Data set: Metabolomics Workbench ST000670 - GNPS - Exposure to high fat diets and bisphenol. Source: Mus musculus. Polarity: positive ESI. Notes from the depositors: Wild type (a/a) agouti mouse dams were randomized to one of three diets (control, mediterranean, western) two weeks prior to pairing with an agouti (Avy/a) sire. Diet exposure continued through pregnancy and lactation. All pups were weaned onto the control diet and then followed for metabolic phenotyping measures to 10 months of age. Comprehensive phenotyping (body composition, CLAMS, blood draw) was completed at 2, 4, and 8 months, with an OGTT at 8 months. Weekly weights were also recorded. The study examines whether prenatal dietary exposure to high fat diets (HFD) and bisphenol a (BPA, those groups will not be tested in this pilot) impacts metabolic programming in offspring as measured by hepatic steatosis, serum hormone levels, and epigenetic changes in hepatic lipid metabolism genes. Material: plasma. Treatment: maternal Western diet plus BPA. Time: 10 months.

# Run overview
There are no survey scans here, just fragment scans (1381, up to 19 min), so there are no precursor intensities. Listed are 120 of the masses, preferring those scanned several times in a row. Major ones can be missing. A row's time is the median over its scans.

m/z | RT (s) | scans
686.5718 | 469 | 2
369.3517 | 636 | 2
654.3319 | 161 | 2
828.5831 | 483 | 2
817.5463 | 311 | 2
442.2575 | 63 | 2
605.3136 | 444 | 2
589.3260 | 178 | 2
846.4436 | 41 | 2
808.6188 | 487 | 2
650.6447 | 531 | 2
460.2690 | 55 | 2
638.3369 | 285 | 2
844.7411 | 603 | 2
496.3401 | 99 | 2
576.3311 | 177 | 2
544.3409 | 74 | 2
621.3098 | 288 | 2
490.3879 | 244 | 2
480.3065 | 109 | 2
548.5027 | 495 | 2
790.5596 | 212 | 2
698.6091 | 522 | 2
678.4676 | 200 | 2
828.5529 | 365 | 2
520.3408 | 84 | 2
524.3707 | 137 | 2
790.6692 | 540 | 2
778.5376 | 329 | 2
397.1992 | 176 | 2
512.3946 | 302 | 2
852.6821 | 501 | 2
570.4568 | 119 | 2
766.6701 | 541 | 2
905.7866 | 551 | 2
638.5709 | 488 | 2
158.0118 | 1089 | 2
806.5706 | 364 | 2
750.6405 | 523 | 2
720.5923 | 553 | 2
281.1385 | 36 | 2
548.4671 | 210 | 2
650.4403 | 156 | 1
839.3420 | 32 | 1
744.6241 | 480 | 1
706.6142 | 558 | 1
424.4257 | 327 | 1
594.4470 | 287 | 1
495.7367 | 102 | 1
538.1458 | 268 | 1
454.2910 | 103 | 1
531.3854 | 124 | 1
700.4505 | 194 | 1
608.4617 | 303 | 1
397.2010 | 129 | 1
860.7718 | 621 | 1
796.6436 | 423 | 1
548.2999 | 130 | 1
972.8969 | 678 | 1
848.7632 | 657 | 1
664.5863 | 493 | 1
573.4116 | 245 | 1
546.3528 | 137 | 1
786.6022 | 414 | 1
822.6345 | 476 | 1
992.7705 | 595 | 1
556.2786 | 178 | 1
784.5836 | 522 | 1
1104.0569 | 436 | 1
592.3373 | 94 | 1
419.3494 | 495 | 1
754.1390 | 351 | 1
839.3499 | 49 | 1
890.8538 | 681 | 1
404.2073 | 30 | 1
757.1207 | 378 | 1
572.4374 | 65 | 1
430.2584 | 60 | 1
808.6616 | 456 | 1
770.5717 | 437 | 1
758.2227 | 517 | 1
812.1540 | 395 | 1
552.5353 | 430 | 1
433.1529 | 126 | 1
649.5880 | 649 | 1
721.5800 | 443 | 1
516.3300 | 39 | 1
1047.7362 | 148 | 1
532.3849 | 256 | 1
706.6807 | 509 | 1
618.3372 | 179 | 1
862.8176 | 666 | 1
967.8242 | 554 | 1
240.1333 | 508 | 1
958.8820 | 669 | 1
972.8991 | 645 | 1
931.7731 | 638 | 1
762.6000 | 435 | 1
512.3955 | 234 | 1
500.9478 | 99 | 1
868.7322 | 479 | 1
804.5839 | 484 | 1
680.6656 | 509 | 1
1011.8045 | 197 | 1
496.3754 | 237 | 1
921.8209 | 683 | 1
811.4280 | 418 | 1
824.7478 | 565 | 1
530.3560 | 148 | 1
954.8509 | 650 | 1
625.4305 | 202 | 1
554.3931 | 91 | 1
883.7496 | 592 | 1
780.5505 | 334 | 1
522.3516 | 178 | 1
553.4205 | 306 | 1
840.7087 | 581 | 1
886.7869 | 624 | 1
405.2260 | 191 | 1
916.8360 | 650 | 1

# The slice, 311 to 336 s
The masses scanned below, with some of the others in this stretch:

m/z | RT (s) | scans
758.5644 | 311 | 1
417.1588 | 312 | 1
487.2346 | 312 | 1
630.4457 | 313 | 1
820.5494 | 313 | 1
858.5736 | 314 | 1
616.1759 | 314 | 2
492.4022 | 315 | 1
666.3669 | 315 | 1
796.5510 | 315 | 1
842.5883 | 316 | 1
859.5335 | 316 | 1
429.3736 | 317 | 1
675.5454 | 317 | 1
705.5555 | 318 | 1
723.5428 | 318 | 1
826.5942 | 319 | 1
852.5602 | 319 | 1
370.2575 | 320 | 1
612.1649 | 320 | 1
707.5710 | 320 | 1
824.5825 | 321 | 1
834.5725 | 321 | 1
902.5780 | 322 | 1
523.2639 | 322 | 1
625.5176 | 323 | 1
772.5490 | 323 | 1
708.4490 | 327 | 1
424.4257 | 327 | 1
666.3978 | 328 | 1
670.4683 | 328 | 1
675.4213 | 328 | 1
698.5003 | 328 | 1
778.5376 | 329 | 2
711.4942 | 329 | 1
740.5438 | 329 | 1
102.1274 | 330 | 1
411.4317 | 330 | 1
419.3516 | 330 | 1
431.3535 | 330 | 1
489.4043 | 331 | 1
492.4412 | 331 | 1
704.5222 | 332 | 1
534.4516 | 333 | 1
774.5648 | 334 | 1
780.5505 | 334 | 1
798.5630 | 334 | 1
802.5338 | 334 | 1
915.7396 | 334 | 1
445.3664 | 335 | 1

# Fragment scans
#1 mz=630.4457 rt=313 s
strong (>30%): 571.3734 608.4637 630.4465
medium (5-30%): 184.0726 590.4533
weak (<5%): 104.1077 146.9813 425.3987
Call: Ion formula probably C32H66NNaO7P+. Estimated probability 0.84. Likely class: Glycerophospholipids.
Annotated peaks: 104.1077 C5H14NO+; 425.3987 C27H53O3+; 571.3734 C29H57NaO7P+ (loss of C3H9N); 630.4465 precursor

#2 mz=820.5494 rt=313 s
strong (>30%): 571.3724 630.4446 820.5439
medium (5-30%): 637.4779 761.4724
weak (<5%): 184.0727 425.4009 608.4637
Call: Tentatively the lipid PC 36:4;O (C44H80NO9P, [M+Na]+). This ion alone may not settle the call. Estimated probability 0.69.
Annotated peaks: 425.4009 C27H53O3+; 761.4724 C41H71NaO9P+ (loss of C3H9N); 820.5439 precursor

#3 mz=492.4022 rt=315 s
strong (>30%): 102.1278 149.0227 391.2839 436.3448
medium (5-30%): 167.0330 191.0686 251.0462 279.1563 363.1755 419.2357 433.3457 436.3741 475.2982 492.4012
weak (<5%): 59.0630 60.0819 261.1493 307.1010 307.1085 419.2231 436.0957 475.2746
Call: Ion formula probably C30H54NO4+. Estimated probability 0.79.
Annotated peaks: 102.1278 C6H16N+; 149.0227 C8H5O3+; 167.0330 C8H7O4+; 261.1493 C16H21O3+; 391.2839 C24H39O4+ (loss of C6H15N); 436.3448 C26H46NO4+ (loss of C4H8); 492.4012 precursor

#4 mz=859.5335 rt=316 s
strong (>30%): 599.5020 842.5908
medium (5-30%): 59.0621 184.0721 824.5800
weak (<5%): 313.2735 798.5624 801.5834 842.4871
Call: Ion formula probably C45H80O13P+.

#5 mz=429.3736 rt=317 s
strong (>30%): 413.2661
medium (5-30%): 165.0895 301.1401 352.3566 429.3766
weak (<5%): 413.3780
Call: Ion formula C29H49O2+; adduct and structure open. A better scan would help confirm this. Some main peaks are unassigned, so the spectrum may be mixed.

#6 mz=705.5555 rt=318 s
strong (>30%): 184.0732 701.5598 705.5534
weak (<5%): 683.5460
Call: Likely formula C38H77N2O7P ([M+H]+, ion C38H78N2O7P+). Estimated probability 0.80.
Annotated peaks: 184.0732 C5H15NO4P+; 705.5534 precursor

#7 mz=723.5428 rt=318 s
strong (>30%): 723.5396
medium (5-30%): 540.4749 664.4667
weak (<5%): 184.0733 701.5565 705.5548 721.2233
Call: Likely formula C39H77N2O6P ([M+Na]+, ion C39H77N2NaO6P+). Estimated probability 0.84. Likely class: Sphingolipids.
Annotated peaks: 664.4667 C36H68NNaO6P+ (loss of C3H9N); 723.5396 precursor

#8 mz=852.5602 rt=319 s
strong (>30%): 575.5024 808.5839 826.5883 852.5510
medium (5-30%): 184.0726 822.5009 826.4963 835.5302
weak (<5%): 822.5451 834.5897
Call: The ion is best explained as C43H83NO13P+.
Annotated peaks: 184.0726 C5H15NO4P+; 575.5024 C37H67O4+; 835.5302 C43H80O13P+ (loss of NH3); 852.5510 precursor

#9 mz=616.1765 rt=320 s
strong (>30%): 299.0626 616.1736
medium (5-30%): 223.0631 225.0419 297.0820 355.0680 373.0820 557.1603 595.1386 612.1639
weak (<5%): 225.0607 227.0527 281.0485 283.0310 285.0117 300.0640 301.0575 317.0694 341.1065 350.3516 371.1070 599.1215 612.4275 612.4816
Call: Likely siloxane background ion. Estimated probability 0.95.

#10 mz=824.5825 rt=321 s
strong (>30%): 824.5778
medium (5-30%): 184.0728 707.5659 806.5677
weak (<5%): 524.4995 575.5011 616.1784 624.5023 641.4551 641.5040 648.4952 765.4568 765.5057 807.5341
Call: Likely formula C46H82NO9P ([M+H]+, ion C46H83NO9P+). Estimated probability 0.73. Likely class: Glycerophospholipids.
Annotated peaks: 184.0728 C5H15NO4P+; 575.5011 C37H67O4+; 641.4551 C36H66O7P+ (loss of C10H17NO2); 648.4952 C35H71NO7P+ (loss of C11H12O2); 765.5057 C43H74O9P+ (loss of C3H9N); 806.5677 C46H81NO8P+ (loss of H2O); 824.5778 precursor

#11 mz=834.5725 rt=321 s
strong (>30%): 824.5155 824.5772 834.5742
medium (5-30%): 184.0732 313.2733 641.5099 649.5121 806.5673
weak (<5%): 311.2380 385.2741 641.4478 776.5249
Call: Ion formula probably C48H76N5O7+. This ion alone may not settle the call. Some main peaks are unassigned, so the spectrum may be mixed.

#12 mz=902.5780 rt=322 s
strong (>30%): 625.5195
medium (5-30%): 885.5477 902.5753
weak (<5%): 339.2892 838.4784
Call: Likely formula C47H81O13P ([M+NH4]+, ion C47H85NO13P+). Estimated probability 1.00. Likely class: Glycerophospholipids.
Annotated peaks: 339.2892 C21H39O3+; 885.5477 C47H82O13P+ (loss of NH3); 902.5753 precursor

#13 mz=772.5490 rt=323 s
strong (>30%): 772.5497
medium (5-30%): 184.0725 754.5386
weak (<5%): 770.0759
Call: Likely the lipid PC 34:3;O (C42H78NO9P, [M+H]+). Estimated probability 0.82.
Annotated peaks: 184.0725 C5H15NO4P+; 754.5386 C42H77NO8P+ (loss of H2O); 772.5497 precursor

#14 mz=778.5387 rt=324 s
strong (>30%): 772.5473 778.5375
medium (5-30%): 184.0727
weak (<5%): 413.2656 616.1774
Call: Ion formula probably C44H77NO8P+.

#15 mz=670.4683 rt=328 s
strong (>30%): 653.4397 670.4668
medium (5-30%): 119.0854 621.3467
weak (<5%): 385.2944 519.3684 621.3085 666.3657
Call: Likely formula C40H60O7 ([M+NH4]+, ion C40H64NO7+). Estimated probability 0.78.
Annotated peaks: 119.0854 C9H11+; 653.4397 C40H61O7+ (loss of NH3); 670.4668 precursor

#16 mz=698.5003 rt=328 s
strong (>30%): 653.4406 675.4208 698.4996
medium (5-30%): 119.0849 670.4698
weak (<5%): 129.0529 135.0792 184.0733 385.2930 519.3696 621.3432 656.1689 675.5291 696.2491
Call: Precursor loses C2H4 to 670.4698, C2H7N to 653.4406. No formula scored well. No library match.

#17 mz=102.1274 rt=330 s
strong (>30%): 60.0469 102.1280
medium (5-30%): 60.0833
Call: Ion formula probably C6H16N+.

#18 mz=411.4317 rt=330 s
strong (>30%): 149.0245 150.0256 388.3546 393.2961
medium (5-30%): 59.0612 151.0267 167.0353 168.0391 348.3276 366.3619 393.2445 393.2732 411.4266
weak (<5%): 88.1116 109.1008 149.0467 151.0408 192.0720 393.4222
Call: By mass alone: 168.0391 C6H6N3O3+, 59.0612 C2H7N2+. No formula scored well. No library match.

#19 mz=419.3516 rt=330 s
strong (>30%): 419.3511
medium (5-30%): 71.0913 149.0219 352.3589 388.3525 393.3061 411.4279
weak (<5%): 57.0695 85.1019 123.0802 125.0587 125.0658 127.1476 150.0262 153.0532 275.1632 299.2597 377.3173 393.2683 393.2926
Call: By mass alone: 127.1476 C9H19+, 85.1019 C6H13+. No formula scored well. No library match.

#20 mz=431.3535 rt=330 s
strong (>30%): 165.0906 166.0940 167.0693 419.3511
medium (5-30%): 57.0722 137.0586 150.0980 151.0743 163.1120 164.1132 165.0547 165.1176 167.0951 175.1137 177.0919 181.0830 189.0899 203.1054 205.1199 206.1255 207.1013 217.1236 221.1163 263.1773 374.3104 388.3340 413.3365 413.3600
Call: No formula scored well. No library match.

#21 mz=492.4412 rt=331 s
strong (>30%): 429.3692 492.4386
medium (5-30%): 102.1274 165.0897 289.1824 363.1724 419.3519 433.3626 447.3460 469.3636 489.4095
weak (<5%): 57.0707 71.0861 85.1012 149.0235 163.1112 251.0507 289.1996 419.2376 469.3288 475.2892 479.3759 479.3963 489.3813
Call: Ion formula probably C31H58NO3+. A better scan would help confirm this.

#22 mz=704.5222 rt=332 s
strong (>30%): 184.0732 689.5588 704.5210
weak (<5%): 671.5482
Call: Fragments are those of a phosphatidylcholine. Mass fits PC 30:1, C38H74NO8P, as [M+H]+.
Annotated peaks: 184.0732 C5H15NO4P+; 704.5210 precursor

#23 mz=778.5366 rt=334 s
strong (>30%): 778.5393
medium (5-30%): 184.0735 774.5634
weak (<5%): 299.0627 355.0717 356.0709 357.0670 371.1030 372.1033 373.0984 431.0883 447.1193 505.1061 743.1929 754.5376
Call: phosphatidylcholine; PC 36:6; C44H76NO8P; [M+H]+.
Annotated peaks: 184.0735 C5H15NO4P+; 371.1030 C20H20O5P+; 778.5393 precursor

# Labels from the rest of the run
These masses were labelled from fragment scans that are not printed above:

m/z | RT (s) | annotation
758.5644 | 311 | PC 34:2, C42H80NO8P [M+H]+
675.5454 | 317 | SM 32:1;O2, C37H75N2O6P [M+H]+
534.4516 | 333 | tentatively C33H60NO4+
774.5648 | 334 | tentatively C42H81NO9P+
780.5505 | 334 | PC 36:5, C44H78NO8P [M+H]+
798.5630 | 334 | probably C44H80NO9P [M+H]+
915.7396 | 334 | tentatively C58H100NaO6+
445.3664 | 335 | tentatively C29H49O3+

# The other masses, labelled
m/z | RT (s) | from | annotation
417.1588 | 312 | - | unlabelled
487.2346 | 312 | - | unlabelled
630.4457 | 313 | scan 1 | tentatively C32H66NNaO7P+
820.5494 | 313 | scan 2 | tentatively PC 36:4;O, C44H80NO9P [M+Na]+
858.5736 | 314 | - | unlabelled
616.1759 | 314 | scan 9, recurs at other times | probably a siloxane background ion (perhaps background, or a peak's tail)
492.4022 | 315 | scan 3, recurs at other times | tentatively C30H54NO4+ (perhaps background, or a peak's tail)
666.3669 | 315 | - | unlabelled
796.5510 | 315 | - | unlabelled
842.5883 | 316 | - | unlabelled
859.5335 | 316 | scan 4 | tentatively C45H80O13P+
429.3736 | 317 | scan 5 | probably C29H49O2+ (the spectrum may be mixed)
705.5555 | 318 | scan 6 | probably C38H77N2O7P [M+H]+
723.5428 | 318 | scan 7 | probably C39H77N2O6P [M+Na]+
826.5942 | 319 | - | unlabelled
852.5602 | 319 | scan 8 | C43H83NO13P+
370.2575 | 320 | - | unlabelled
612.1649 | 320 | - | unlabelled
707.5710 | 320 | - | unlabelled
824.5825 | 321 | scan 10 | probably C46H82NO9P [M+H]+
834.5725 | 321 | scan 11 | tentatively C48H76N5O7+ (the spectrum may be mixed)
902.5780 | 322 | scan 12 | probably C47H81O13P [M+NH4]+
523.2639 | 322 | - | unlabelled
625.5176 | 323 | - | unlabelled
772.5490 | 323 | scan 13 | likely PC 34:3;O, C42H78NO9P [M+H]+
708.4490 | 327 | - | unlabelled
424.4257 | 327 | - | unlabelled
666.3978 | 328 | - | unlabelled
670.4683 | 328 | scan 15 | probably C40H60O7 [M+NH4]+
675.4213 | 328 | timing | probably [M+Na]+ of the molecule that gives 670.4683 (C40H60O7)
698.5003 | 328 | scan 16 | unlabelled
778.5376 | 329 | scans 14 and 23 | PC 36:6, C44H76NO8P [M+H]+
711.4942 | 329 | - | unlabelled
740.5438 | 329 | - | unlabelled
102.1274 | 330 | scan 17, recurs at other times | tentatively C6H16N+ (perhaps background, or a peak's tail)
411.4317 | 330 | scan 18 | unlabelled
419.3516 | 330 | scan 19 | unlabelled
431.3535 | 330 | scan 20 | unlabelled
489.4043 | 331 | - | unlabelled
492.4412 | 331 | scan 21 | tentatively C31H58NO3+
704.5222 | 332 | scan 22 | PC 30:1, C38H74NO8P [M+H]+
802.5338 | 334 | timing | probably [M+Na]+ of the molecule that gives 780.5505 (PC 36:5)

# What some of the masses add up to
- At 328 s, 2 masses probably come from one molecule, C40H60O7: 670.4683 [M+NH4]+ and 675.4213 [M+Na]+.
- At 334 s, 2 masses probably come from one molecule, PC 36:5 (C44H78NO8P): 780.5505 [M+H]+ and 802.5338 [M+Na]+.